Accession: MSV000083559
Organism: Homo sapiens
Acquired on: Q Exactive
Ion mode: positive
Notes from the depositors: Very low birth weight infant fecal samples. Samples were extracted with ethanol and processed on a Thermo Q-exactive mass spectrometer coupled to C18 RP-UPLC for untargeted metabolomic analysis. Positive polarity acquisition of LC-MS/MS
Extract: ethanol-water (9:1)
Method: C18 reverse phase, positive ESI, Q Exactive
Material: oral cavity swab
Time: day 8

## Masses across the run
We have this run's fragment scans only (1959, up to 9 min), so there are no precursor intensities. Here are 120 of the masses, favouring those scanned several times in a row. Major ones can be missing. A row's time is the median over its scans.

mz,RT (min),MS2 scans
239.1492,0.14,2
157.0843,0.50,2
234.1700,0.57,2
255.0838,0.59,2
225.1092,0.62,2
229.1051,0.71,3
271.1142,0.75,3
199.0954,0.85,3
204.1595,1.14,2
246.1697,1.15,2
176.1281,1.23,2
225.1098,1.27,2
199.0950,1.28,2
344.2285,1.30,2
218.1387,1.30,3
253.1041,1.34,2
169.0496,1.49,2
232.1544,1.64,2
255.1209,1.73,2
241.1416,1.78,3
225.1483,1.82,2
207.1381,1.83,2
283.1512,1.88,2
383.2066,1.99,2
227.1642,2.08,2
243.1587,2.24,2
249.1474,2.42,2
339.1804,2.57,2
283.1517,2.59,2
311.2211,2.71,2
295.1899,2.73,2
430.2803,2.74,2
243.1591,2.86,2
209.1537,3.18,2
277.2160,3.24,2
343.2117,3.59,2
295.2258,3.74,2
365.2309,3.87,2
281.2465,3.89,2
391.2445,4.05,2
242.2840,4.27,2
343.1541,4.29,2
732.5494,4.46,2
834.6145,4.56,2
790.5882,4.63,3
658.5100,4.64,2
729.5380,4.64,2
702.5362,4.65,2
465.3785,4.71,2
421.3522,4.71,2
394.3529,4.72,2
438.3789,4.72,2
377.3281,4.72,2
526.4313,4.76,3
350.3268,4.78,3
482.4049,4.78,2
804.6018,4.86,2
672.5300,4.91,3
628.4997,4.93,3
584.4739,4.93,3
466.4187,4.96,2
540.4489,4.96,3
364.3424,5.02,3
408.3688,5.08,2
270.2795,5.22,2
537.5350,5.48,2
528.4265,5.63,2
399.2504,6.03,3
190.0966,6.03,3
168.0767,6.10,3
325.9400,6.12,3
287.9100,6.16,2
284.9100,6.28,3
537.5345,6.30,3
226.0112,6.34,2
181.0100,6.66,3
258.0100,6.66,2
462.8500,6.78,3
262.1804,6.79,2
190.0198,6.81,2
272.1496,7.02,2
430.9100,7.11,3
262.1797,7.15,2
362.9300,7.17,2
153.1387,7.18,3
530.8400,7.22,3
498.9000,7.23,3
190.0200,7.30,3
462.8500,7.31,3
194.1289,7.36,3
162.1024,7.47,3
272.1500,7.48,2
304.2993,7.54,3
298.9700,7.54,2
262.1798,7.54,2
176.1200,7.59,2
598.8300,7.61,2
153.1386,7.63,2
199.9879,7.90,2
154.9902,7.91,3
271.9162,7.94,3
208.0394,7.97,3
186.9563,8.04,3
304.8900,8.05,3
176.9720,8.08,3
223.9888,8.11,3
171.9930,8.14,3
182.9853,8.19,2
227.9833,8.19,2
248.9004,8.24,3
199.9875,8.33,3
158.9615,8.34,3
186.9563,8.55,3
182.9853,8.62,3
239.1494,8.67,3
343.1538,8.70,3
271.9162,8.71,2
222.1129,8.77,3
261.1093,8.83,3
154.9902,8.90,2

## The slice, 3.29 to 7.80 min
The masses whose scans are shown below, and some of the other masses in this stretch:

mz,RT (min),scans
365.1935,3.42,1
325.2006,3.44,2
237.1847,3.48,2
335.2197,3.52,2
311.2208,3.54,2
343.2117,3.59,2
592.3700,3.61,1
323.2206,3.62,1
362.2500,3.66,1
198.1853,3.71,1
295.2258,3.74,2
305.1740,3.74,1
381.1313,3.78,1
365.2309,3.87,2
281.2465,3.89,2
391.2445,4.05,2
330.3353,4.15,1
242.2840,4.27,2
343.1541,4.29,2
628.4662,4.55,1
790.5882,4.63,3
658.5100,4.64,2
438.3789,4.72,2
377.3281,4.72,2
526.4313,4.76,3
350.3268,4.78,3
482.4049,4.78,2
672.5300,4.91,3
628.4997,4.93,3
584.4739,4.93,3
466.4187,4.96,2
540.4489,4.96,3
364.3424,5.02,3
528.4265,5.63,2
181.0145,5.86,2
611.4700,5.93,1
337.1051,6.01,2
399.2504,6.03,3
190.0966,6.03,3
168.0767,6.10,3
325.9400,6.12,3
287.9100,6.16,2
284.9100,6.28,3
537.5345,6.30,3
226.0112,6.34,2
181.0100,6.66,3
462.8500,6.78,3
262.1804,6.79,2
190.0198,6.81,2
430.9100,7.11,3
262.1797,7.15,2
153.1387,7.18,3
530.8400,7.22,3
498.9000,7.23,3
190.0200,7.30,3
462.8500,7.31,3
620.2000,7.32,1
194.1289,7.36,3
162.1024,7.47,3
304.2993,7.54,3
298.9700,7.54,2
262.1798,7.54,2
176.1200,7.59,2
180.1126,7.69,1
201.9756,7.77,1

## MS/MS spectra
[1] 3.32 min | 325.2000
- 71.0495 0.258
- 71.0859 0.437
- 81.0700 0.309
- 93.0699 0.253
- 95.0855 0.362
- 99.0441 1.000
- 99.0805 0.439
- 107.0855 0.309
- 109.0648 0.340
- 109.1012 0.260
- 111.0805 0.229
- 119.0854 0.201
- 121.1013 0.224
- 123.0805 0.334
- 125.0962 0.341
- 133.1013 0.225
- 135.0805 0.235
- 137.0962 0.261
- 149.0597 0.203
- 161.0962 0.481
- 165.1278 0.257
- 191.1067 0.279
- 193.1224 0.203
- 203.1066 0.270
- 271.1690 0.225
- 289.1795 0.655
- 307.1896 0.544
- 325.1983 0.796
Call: Losses from the precursor: H2O to 307.1896, 2 H2O to 289.1795, 3 H2O to 271.1690. Small ions: 133.1013 C10H13+, 121.1013 C9H13+, 119.0854 C9H11+, 109.1012 C8H13+, 107.0855 C8H11+, 95.0855 C7H11+, 93.0699 C7H9+, 81.0700 C6H9+, 71.0859 C5H11+. Formula: undetermined. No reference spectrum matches.

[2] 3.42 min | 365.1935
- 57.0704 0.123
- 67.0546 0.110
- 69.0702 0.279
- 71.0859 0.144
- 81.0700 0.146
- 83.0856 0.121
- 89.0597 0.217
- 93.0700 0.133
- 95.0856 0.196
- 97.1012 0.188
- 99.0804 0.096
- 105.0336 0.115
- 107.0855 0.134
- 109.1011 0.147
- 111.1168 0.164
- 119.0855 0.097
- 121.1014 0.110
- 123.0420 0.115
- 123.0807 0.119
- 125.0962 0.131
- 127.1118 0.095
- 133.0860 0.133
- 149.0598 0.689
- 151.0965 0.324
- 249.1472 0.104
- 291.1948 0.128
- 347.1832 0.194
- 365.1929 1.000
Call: The ion is C18H30NaO6+. Another ion of the same compound would help confirm this. Estimated probability 0.91.
Assigned peaks: 365.1929 C18H30NaO6+ precursor; 347.1832 C18H28NaO5+ (H2O lost); 151.0965 C6H15O4+; 149.0598 C9H9O2+; 133.0860 C6H13O3+; 127.1118 C8H15O+; 125.0962 C8H13O+; 123.0807 C8H11O+; 123.0420 C5H8NaO2+; 121.1014 C9H13+; 119.0855 C9H11+; 111.1168 C8H15+; 109.1011 C8H13+; 107.0855 C8H11+; 105.0336 C7H5O+; 99.0804 C6H11O+; 97.1012 C7H13+; 95.0856 C7H11+; 93.0700 C7H9+; 89.0597 C4H9O2+; 83.0856 C6H11+; 81.0700 C6H9+; 71.0859 C5H11+; 69.0702 C5H9+; 67.0546 C5H7+; 57.0704 C4H9+

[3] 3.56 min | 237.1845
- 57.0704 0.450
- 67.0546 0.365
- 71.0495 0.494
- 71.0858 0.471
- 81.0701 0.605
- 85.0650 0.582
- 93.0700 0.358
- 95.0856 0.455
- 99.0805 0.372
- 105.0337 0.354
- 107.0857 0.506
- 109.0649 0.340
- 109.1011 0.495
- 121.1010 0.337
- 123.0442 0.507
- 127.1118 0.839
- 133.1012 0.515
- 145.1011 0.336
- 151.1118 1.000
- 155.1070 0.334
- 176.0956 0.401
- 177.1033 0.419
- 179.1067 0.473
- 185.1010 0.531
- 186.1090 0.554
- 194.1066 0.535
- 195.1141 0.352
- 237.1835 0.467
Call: The ion is C15H25O2+. Estimated probability 1.00.
Assigned peaks: 237.1835 C15H25O2+ precursor; 179.1067 C11H15O2+ (C4H10 lost); 155.1070 C9H15O2+ (C6H10 lost); 151.1118 C10H15O+ (C5H10O lost); 133.1012 C10H13+ (C5H12O2 lost); 127.1118 C8H15O+ (C7H10O lost); 123.0442 C7H7O2+ (C8H18 lost); 121.1010 C9H13+ (C6H12O2 lost); 109.1011 C8H13+ (C7H12O2 lost); 109.0649 C7H9O+ (C8H16O lost); 107.0857 C8H11+ (C7H14O2 lost); 105.0337 C7H5O+; 99.0805 C6H11O+ (C9H14O lost); 95.0856 C7H11+ (C8H14O2 lost); 93.0700 C7H9+ (C8H16O2 lost); 85.0650 C5H9O+ (C10H16O lost); 81.0701 C6H9+ (C9H16O2 lost); 71.0858 C5H11+ (C10H14O2 lost); 71.0495 C4H7O+ (C11H18O lost); 67.0546 C5H7+ (C10H18O2 lost); 57.0704 C4H9+ (C11H16O2 lost)

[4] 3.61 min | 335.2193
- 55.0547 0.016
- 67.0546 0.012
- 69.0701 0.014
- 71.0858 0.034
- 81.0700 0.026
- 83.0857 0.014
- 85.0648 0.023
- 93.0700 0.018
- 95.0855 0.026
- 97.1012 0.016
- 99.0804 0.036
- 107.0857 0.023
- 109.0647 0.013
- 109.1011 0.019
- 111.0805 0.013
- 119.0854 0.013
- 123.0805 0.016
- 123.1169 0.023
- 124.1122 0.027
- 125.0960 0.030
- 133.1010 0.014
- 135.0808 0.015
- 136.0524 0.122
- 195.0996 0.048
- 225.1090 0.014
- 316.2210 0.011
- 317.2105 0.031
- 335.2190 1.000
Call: C18H32NaO4+; most likely C18H32O4 as [M+Na]+. No structure assigned. Estimated probability 0.97.
Assigned peaks: 335.2190 C18H32NaO4+ precursor; 317.2105 C18H30NaO3+ (H2O lost); 225.1090 C10H18NaO4+ (C8H14 lost); 195.0996 C9H16NaO3+ (C9H16O lost); 136.0524 C8H8O2+•; 135.0808 C9H11O+; 133.1010 C10H13+; 125.0960 C8H13O+; 123.1169 C9H15+; 123.0805 C8H11O+; 119.0854 C9H11+; 111.0805 C7H11O+; 109.1011 C8H13+; 109.0647 C7H9O+; 107.0857 C8H11+; 99.0804 C6H11O+; 97.1012 C7H13+; 95.0855 C7H11+; 93.0700 C7H9+; 85.0648 C5H9O+; 83.0857 C6H11+; 81.0700 C6H9+; 71.0858 C5H11+; 69.0701 C5H9+; 67.0546 C5H7+; 55.0547 C4H7+

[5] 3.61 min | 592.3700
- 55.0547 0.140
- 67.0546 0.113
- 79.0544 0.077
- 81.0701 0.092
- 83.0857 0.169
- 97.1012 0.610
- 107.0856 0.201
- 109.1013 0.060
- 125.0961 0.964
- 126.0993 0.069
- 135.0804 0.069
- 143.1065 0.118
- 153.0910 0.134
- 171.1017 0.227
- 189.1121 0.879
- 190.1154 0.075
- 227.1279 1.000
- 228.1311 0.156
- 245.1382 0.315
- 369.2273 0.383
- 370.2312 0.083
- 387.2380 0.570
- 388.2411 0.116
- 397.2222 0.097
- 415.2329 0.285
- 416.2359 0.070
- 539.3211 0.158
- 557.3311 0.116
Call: C29H54NO11+; most likely C29H50O11 as [M+NH4]+. No structure assigned. Estimated probability 1.00.
Assigned peaks: 557.3311 C29H49O10+ (H2O + NH3 lost); 539.3211 C29H47O9+ (2 H2O + NH3 lost); 415.2329 C21H35O8+ (C8H19NO3 lost); 387.2380 C20H35O7+; 369.2273 C20H33O6+; 245.1382 C12H21O5+; 227.1279 C12H19O4+; 189.1121 C9H17O4+; 171.1017 C9H15O3+; 153.0910 C9H13O2+; 143.1065 C8H15O2+; 135.0804 C9H11O+; 125.0961 C8H13O+; 109.1013 C8H13+; 107.0856 C8H11+; 97.1012 C7H13+; 83.0857 C6H11+; 81.0701 C6H9+; 79.0544 C6H7+; 67.0546 C5H7+; 55.0547 C4H7+

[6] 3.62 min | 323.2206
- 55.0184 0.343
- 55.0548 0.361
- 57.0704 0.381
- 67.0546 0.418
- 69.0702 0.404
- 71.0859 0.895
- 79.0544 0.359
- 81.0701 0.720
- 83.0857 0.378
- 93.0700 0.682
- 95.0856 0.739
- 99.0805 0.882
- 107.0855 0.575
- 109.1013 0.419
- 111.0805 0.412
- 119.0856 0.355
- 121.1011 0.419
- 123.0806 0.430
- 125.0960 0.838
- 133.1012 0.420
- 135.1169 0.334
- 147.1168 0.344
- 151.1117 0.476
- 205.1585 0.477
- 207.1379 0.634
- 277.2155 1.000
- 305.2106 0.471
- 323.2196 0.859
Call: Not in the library, but it fragments like FA 18:3;O offset by +27.9949 = +CO. (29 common, 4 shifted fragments) Formula C19H30O4, [M+H]+. The formula is firmer than the structure.
Assigned peaks: 323.2196 C19H31O4+ precursor; 305.2106 C19H29O3+ (H2O lost); 277.2155 C18H29O2+ (CH2O2 lost); 207.1379 C13H19O2+ (C6H12O2 lost); 151.1117 C10H15O+ (C9H16O3 lost); 147.1168 C11H15+ (C8H16O4 lost); 135.1169 C10H15+ (C9H16O4 lost); 133.1012 C10H13+ (C9H18O4 lost); 125.0960 C8H13O+ (C11H18O3 lost); 123.0806 C8H11O+; 121.1011 C9H13+; 119.0856 C9H11+; 111.0805 C7H11O+; 109.1013 C8H13+; 107.0855 C8H11+; 99.0805 C6H11O+; 95.0856 C7H11+; 93.0700 C7H9+; 83.0857 C6H11+; 81.0701 C6H9+; 79.0544 C6H7+; 71.0859 C5H11+; 69.0702 C5H9+; 67.0546 C5H7+; 57.0704 C4H9+; 55.0548 C4H7+

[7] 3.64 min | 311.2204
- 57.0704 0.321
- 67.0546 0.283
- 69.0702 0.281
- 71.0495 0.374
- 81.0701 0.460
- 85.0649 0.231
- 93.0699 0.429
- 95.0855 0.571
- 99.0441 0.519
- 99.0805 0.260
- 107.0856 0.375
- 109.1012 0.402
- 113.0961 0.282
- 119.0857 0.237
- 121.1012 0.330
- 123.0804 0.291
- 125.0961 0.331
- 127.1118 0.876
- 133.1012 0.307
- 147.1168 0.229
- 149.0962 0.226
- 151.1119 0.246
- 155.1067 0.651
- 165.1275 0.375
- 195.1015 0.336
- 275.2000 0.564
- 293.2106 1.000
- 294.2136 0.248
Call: The ion is C18H31O4+. Estimated probability 1.00.
Assigned peaks: 293.2106 C18H29O3+ (H2O lost); 275.2000 C18H27O2+ (2 H2O lost); 195.1015 C11H15O3+ (C7H16O lost); 165.1275 C11H17O+ (C7H14O3 lost); 155.1067 C9H15O2+ (C9H16O2 lost); 151.1119 C10H15O+ (C8H16O3 lost); 149.0962 C10H13O+ (C8H18O3 lost); 147.1168 C11H15+ (C7H16O4 lost); 133.1012 C10H13+ (C8H18O4 lost); 127.1118 C8H15O+ (C10H16O3 lost); 125.0961 C8H13O+ (C10H18O3 lost); 123.0804 C8H11O+ (C10H20O3 lost); 121.1012 C9H13+ (C9H18O4 lost); 119.0857 C9H11+ (C9H20O4 lost); 113.0961 C7H13O+ (C11H18O3 lost); 109.1012 C8H13+; 107.0856 C8H11+; 99.0805 C6H11O+; 99.0441 C5H7O2+; 95.0855 C7H11+; 93.0699 C7H9+; 85.0649 C5H9O+; 81.0701 C6H9+; 71.0495 C4H7O+; 69.0702 C5H9+; 67.0546 C5H7+; 57.0704 C4H9+

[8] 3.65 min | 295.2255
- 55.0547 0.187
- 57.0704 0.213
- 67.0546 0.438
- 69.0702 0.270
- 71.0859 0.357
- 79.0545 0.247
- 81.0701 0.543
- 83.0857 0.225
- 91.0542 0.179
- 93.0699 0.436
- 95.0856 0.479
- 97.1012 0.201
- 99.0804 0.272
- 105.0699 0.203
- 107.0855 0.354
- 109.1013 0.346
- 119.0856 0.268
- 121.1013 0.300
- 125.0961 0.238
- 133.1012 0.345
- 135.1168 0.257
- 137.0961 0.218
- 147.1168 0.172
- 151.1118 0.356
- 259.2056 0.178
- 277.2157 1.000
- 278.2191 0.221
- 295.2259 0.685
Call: The ion is C18H31O3+. Estimated probability 1.00.
Assigned peaks: 295.2259 C18H31O3+ precursor; 277.2157 C18H29O2+ (H2O lost); 259.2056 C18H27O+ (2 H2O lost); 151.1118 C10H15O+ (C8H16O2 lost); 147.1168 C11H15+ (C7H16O3 lost); 137.0961 C9H13O+ (C9H18O2 lost); 135.1168 C10H15+ (C8H16O3 lost); 133.1012 C10H13+ (C8H18O3 lost); 125.0961 C8H13O+ (C10H18O2 lost); 121.1013 C9H13+ (C9H18O3 lost); 119.0856 C9H11+ (C9H20O3 lost); 109.1013 C8H13+ (C10H18O3 lost); 107.0855 C8H11+ (C10H20O3 lost); 105.0699 C8H9+ (C10H22O3 lost); 99.0804 C6H11O+ (C12H20O2 lost); 97.1012 C7H13+ (C11H18O3 lost); 95.0856 C7H11+; 93.0699 C7H9+; 91.0542 C7H7+; 83.0857 C6H11+; 81.0701 C6H9+; 79.0545 C6H7+; 71.0859 C5H11+; 69.0702 C5H9+; 67.0546 C5H7+; 57.0704 C4H9+; 55.0547 C4H7+

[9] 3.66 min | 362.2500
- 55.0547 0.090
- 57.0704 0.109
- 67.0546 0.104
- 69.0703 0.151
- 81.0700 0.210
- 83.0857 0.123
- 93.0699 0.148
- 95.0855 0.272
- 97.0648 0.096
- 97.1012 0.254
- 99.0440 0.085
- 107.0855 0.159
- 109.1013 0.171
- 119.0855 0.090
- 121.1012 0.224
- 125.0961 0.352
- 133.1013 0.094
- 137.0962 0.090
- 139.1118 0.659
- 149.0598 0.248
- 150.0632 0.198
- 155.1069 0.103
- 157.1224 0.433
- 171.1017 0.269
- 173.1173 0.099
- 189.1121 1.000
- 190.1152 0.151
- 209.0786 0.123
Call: C18H36NO6+; most likely C18H32O6 as [M+NH4]+. No structure assigned. Estimated probability 0.93.
Assigned peaks: 189.1121 C9H17O4+ (C9H19NO2 lost); 173.1173 C9H17O3+ (C9H19NO3 lost); 171.1017 C9H15O3+ (C9H21NO3 lost); 157.1224 C9H17O2+; 155.1069 C9H15O2+; 149.0598 C9H9O2+; 139.1118 C9H15O+; 137.0962 C9H13O+; 133.1013 C10H13+; 125.0961 C8H13O+; 121.1012 C9H13+; 119.0855 C9H11+; 109.1013 C8H13+; 107.0855 C8H11+; 99.0440 C5H7O2+; 97.1012 C7H13+; 97.0648 C6H9O+; 95.0855 C7H11+; 93.0699 C7H9+; 83.0857 C6H11+; 81.0700 C6H9+; 69.0703 C5H9+; 67.0546 C5H7+; 57.0704 C4H9+; 55.0547 C4H7+

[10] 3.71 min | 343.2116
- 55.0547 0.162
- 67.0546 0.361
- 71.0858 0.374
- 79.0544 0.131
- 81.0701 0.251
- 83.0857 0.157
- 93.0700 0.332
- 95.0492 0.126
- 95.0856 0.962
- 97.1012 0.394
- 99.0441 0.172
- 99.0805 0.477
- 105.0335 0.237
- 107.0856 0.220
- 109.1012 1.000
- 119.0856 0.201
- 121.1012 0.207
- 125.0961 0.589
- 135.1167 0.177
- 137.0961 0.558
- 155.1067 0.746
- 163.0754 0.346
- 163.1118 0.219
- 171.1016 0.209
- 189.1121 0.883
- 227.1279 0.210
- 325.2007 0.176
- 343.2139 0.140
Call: The ion is C18H31O6+. Estimated probability 0.96.
Assigned peaks: 343.2139 C18H31O6+ precursor; 325.2007 C18H29O5+ (H2O lost); 227.1279 C12H19O4+ (C6H12O2 lost); 189.1121 C9H17O4+ (C9H14O2 lost); 171.1016 C9H15O3+ (C9H16O3 lost); 163.1118 C11H15O+ (C7H16O5 lost); 163.0754 C10H11O2+; 155.1067 C9H15O2+ (C9H16O4 lost); 137.0961 C9H13O+; 135.1167 C10H15+; 125.0961 C8H13O+; 121.1012 C9H13+; 119.0856 C9H11+; 109.1012 C8H13+; 107.0856 C8H11+; 105.0335 C7H5O+; 99.0805 C6H11O+; 99.0441 C5H7O2+; 97.1012 C7H13+; 95.0856 C7H11+; 95.0492 C6H7O+; 93.0700 C7H9+; 83.0857 C6H11+; 81.0701 C6H9+; 79.0544 C6H7+; 71.0858 C5H11+; 67.0546 C5H7+; 55.0547 C4H7+

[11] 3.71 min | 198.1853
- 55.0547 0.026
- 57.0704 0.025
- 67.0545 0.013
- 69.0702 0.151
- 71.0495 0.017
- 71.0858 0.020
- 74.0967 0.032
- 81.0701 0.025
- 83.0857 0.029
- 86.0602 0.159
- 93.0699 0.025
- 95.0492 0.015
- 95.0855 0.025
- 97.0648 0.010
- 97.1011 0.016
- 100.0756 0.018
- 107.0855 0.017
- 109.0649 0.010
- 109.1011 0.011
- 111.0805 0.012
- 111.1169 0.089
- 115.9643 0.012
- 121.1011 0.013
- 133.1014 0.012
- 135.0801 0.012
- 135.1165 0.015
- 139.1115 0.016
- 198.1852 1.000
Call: C12H24NO+; most likely C12H23NO as [M+H]+. No structure assigned. Estimated probability 0.86.
Assigned peaks: 198.1852 C12H24NO+ precursor; 139.1115 C9H15O+ (C3H9N lost); 135.1165 C10H15+; 121.1011 C9H13+; 111.1169 C8H15+ (C4H9NO lost); 111.0805 C7H11O+ (C5H13N lost); 109.1011 C8H13+ (C4H11NO lost); 107.0855 C8H11+; 100.0756 C5H10NO+ (C7H14 lost); 97.1011 C7H13+ (C5H11NO lost); 97.0648 C6H9O+ (C6H15N lost); 95.0855 C7H11+ (C5H13NO lost); 95.0492 C6H7O+; 93.0699 C7H9+; 86.0602 C4H8NO+ (C8H16 lost); 83.0857 C6H11+ (C6H13NO lost); 81.0701 C6H9+ (C6H15NO lost); 74.0967 C4H12N+ (C8H12O lost); 71.0858 C5H11+ (C7H13NO lost); 71.0495 C4H7O+ (C8H17N lost); 69.0702 C5H9+ (C7H15NO lost); 67.0545 C5H7+ (C7H17NO lost); 57.0704 C4H9+ (C8H15NO lost); 55.0547 C4H7+ (C8H17NO lost)

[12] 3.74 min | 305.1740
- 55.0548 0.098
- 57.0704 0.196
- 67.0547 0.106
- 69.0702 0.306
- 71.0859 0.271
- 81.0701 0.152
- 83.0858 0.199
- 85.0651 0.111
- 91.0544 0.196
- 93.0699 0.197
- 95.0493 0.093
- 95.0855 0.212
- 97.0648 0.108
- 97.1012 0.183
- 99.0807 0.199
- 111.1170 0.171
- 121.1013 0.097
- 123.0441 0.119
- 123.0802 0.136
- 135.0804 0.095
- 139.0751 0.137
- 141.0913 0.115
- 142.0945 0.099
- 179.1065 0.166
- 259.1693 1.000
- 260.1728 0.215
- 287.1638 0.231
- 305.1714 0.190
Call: Tentative composition C18H25O4+. Estimated probability 0.56.
Assigned peaks: 305.1714 C18H25O4+ precursor; 287.1638 C18H23O3+ (H2O lost); 259.1693 C17H23O2+ (CH2O2 lost); 179.1065 C11H15O2+ (C7H10O2 lost); 141.0913 C8H13O2+ (C10H12O2 lost); 139.0751 C8H11O2+ (C10H14O2 lost); 135.0804 C9H11O+ (C9H14O3 lost); 123.0802 C8H11O+ (C10H14O3 lost); 123.0441 C7H7O2+ (C11H18O2 lost); 121.1013 C9H13+ (C9H12O4 lost); 111.1170 C8H15+ (C10H10O4 lost); 99.0807 C6H11O+; 97.1012 C7H13+; 97.0648 C6H9O+; 95.0855 C7H11+; 95.0493 C6H7O+; 93.0699 C7H9+; 91.0544 C7H7+; 85.0651 C5H9O+; 83.0858 C6H11+; 81.0701 C6H9+; 71.0859 C5H11+; 69.0702 C5H9+; 67.0547 C5H7+; 57.0704 C4H9+; 55.0548 C4H7+

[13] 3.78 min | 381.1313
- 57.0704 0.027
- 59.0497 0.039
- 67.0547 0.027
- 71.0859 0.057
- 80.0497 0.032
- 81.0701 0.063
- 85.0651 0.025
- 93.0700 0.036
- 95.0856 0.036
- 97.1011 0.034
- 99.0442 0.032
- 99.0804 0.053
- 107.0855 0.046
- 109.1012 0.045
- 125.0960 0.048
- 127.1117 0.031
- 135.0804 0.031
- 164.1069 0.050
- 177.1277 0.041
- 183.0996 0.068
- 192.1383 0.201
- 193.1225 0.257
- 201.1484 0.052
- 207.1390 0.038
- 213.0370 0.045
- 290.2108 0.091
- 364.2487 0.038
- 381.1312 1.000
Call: C20H22NaO6+; most likely C20H22O6 as [M+Na]+. No structure assigned. Estimated probability 0.91.
Assigned peaks: 381.1312 C20H22NaO6+ precursor; 213.0370 C7H10NaO6+ (C13H12 lost); 207.1390 C13H19O2+ (C7H3NaO4 lost); 193.1225 C12H17O2+ (C8H5NaO4 lost); 183.0996 C8H16NaO3+ (C12H6O3 lost); 177.1277 C12H17O+; 135.0804 C9H11O+; 127.1117 C8H15O+; 125.0960 C8H13O+; 109.1012 C8H13+; 107.0855 C8H11+; 99.0804 C6H11O+; 99.0442 C5H7O2+; 97.1011 C7H13+; 95.0856 C7H11+; 93.0700 C7H9+; 85.0651 C5H9O+; 81.0701 C6H9+; 71.0859 C5H11+; 67.0547 C5H7+; 59.0497 C3H7O+; 57.0704 C4H9+

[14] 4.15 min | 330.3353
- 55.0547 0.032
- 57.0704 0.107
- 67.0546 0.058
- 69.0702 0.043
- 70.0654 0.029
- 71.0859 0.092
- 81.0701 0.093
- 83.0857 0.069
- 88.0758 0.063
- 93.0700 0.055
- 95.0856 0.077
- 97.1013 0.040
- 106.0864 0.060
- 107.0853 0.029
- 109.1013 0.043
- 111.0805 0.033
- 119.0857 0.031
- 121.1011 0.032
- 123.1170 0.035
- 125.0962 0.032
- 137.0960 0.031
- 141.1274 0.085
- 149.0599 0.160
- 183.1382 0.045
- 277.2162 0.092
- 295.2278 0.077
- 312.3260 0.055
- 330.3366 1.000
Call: The ion is C20H44NO2+. Estimated probability 0.94.
Assigned peaks: 330.3366 C20H44NO2+ precursor; 312.3260 C20H42NO+ (H2O lost); 141.1274 C9H17O+; 125.0962 C8H13O+; 123.1170 C9H15+; 121.1011 C9H13+; 111.0805 C7H11O+; 109.1013 C8H13+; 107.0853 C8H11+; 97.1013 C7H13+; 95.0856 C7H11+; 93.0700 C7H9+; 83.0857 C6H11+; 81.0701 C6H9+; 71.0859 C5H11+; 69.0702 C5H9+; 67.0546 C5H7+; 57.0704 C4H9+; 55.0547 C4H7+

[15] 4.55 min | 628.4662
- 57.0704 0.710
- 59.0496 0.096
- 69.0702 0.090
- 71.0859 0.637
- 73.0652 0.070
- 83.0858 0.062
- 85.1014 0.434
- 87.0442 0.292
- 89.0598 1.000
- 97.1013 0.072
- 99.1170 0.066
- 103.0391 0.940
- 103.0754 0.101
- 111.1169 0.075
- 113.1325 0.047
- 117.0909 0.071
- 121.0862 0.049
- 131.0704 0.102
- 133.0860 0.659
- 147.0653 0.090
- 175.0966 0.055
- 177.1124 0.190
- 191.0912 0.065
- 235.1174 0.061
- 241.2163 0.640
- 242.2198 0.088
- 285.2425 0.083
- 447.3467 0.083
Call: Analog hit: Polidocanol | CCCCCCCCCCCCOCCOCCOCCOCCOCCOCCOCCOCCOCCO | [M+NH4]+ | delta +27.9949 | +CO. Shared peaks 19, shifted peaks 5. Likely C31H62O11, observed as [M+NH4]+. The link is tentative.
Assigned peaks: 285.2425 C17H33O3+; 241.2163 C15H29O2+; 177.1124 C8H17O4+; 175.0966 C8H15O4+; 133.0860 C6H13O3+; 131.0704 C6H11O3+; 117.0909 C6H13O2+; 113.1325 C8H17+; 111.1169 C8H15+; 99.1170 C7H15+; 97.1013 C7H13+; 89.0598 C4H9O2+; 87.0442 C4H7O2+; 85.1014 C6H13+; 83.0858 C6H11+; 73.0652 C4H9O+; 71.0859 C5H11+; 69.0702 C5H9+; 57.0704 C4H9+

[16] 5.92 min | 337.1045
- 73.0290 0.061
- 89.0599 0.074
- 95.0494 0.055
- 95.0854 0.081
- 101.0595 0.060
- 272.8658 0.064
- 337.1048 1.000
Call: Tentative composition C18H18NaO5+. A better scan would help confirm this. Estimated probability 0.86.
Assigned peaks: 337.1048 C18H18NaO5+ precursor; 101.0595 C5H9O2+; 95.0854 C7H11+; 95.0494 C6H7O+; 73.0290 C3H5O2+

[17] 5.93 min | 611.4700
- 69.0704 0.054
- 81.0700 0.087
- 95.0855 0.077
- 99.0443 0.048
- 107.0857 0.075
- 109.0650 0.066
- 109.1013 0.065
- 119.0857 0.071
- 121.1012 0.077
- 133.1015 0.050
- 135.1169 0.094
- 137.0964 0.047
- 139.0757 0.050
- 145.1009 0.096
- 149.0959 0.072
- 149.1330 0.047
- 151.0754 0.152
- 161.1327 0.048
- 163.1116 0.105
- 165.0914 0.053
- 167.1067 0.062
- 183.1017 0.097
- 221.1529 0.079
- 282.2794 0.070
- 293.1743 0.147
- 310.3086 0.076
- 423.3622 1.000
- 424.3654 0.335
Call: Small ions: 145.1009 C11H13+, 135.1169 C10H15+, 133.1015 C10H13+, 121.1012 C9H13+, 119.0857 C9H11+, 109.1013 C8H13+, 107.0857 C8H11+, 95.0855 C7H11+, 81.0700 C6H9+, 69.0704 C5H9+. Formula: undetermined. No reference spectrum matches.

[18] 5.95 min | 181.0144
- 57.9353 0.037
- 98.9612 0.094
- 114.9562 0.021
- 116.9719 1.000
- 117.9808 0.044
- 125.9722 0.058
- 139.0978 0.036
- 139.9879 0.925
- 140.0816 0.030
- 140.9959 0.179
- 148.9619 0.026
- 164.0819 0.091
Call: Likely inorganic or metal-containing ion. Estimated probability 0.80.

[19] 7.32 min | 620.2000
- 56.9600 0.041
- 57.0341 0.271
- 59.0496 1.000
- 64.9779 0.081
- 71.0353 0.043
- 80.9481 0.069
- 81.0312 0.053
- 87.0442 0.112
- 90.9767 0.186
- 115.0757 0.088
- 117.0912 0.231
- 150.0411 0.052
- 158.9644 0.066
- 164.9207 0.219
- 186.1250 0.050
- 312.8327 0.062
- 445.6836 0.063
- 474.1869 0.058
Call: Small ions: 87.0442 C4H7O2+, 59.0496 C3H7O+, 57.0341 C3H5O+. Formula: undetermined. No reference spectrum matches.

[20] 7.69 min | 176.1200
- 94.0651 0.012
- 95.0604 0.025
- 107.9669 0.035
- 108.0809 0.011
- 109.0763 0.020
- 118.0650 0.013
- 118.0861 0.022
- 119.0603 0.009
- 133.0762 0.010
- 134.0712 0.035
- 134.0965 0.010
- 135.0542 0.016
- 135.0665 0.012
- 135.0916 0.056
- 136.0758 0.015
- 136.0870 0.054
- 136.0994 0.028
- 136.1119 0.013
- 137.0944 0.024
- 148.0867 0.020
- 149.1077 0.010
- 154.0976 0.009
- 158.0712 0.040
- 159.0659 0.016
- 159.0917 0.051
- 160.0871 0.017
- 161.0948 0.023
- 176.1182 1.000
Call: The ion is C10H14N3+. Estimated probability 0.92.
Assigned peaks: 176.1182 C10H14N3+ precursor; 161.0948 C9H11N3+•; 160.0871 C9H10N3+ (CH4 lost); 159.0917 C10H11N2+ (NH3 lost); 149.1077 C9H13N2+ (HCN lost); 148.0867 C8H10N3+ (C2H4 lost); 137.0944 C7H11N3+•; 136.1119 C9H14N+ (CN2 lost); 136.0994 C8H12N2+•; 136.0870 C7H10N3+ (C3H4 lost); 135.0916 C8H11N2+ (C2H3N lost); 134.0965 C9H12N+ (CH2N2 lost); 134.0712 C7H8N3+ (C3H6 lost); 133.0762 C8H9N2+ (C2H5N lost); 119.0603 C7H7N2+ (C3H7N lost); 118.0650 C8H8N+ (C2H6N2 lost); 109.0763 C6H9N2+ (C4H5N lost); 108.0809 C7H10N+ (C3H4N2 lost); 95.0604 C5H7N2+ (C5H7N lost); 94.0651 C6H8N+ (C4H6N2 lost)

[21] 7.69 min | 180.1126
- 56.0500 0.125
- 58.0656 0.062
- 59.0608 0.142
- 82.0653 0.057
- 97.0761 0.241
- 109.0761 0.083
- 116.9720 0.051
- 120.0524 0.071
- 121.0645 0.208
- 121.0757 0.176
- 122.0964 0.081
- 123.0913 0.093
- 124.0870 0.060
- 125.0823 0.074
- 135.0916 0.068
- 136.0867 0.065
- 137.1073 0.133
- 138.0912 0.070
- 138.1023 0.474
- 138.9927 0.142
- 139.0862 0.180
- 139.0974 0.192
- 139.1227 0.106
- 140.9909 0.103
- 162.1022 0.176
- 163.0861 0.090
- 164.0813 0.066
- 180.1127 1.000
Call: The ion is C9H14N3O+. Estimated probability 0.99.
Assigned peaks: 180.1127 C9H14N3O+ precursor; 164.0813 C8H10N3O+ (CH4 lost); 163.0861 C9H11N2O+ (NH3 lost); 162.1022 C9H12N3+ (H2O lost); 139.0862 C7H11N2O+ (C2H3N lost); 138.1023 C7H12N3+ (C2H2O lost); 138.0912 C8H12NO+ (CH2N2 lost); 137.1073 C8H13N2+ (HNCO lost); 136.0867 C7H10N3+ (C2H4O lost); 135.0916 C8H11N2+ (CH3NO lost); 124.0870 C6H10N3+ (C3H4O lost); 123.0913 C7H11N2+ (C2H3NO lost); 122.0964 C8H12N+ (CH2N2O lost); 121.0757 C7H9N2+ (C2H5NO lost); 121.0645 C8H9O+ (CH5N3 lost); 109.0761 C6H9N2+ (C3H5NO lost); 97.0761 C5H9N2+ (C4H5NO lost); 82.0653 C5H8N+ (C4H6N2O lost); 59.0608 C2H7N2+ (C7H7NO lost); 58.0656 C3H8N+ (C6H6N2O lost); 56.0500 C3H6N+ (C6H8N2O lost)

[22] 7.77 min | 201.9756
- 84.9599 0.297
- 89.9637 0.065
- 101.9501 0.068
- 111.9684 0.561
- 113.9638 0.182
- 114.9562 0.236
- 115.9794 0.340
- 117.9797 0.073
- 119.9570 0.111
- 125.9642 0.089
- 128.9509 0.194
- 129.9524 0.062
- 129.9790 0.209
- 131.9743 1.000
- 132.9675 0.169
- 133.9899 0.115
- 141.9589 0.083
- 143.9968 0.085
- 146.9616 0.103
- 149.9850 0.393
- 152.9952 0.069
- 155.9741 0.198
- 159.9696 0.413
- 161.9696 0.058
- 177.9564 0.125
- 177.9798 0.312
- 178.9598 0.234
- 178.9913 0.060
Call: Likely inorganic or metal-containing ion. Estimated probability 0.80.

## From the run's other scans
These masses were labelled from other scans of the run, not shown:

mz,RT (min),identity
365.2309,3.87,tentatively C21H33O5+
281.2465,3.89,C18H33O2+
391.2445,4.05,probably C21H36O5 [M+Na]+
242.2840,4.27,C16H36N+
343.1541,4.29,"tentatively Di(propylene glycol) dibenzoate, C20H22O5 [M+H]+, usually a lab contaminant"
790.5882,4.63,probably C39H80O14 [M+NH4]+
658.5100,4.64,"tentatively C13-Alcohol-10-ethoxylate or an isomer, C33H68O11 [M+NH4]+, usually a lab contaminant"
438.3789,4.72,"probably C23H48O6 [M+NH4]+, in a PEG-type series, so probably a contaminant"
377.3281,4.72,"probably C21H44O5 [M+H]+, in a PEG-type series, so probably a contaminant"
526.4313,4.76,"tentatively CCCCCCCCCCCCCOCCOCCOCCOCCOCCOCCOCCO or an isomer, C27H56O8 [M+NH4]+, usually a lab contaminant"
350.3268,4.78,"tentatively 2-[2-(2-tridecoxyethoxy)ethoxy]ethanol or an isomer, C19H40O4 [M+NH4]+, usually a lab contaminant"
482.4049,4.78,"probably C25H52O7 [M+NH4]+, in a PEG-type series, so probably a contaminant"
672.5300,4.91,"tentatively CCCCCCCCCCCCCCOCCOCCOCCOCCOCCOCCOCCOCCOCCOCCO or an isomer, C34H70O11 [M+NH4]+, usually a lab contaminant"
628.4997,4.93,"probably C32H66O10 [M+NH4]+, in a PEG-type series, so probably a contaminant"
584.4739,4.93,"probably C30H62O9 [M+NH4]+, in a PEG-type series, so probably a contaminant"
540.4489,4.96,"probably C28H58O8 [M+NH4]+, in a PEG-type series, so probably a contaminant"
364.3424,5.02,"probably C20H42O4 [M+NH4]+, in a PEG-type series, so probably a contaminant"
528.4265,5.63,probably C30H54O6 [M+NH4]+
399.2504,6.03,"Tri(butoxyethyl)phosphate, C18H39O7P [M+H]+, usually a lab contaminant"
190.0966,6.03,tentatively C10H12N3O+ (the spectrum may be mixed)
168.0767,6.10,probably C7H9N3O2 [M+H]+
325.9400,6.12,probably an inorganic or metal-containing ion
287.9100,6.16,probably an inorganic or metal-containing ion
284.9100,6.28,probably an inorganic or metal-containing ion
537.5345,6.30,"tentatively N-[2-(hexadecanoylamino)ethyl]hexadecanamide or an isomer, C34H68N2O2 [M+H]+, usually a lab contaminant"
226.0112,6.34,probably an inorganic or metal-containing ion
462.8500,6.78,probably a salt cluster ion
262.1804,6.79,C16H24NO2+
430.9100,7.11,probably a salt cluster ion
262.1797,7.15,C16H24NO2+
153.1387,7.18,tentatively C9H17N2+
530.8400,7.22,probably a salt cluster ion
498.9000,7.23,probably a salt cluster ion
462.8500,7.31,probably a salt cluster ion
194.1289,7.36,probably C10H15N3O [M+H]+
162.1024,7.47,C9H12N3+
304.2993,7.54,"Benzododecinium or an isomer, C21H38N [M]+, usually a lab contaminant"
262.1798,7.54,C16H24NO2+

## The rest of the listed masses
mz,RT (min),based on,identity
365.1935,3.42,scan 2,probably C18H30NaO6+
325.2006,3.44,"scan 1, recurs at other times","no label (perhaps background, or a peak's tail)"
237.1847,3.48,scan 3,C15H25O2+
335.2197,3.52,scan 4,probably C18H32O4 [M+Na]+
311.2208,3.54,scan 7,C18H31O4+
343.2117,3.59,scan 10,C18H31O6+
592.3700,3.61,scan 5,probably C29H50O11 [M+NH4]+
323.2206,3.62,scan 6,probably C19H30O4 [M+H]+
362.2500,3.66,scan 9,probably C18H32O6 [M+NH4]+
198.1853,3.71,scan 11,probably C12H23NO [M+H]+
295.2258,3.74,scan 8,C18H31O3+
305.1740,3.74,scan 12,tentatively C18H25O4+
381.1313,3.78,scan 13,probably C20H22O6 [M+Na]+
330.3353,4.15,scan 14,C20H44NO2+
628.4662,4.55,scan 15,"probably C31H62O11 [M+NH4]+, in a PEG-type series, so probably a contaminant"
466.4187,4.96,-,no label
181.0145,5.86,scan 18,probably an inorganic or metal-containing ion
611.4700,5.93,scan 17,no label
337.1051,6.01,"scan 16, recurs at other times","tentatively C18H18NaO5+ (perhaps background, or a peak's tail)"
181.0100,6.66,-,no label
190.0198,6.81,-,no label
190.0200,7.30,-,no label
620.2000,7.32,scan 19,no label
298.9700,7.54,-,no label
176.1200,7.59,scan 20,C10H14N3+
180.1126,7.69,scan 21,C9H14N3O+
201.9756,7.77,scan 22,probably an inorganic or metal-containing ion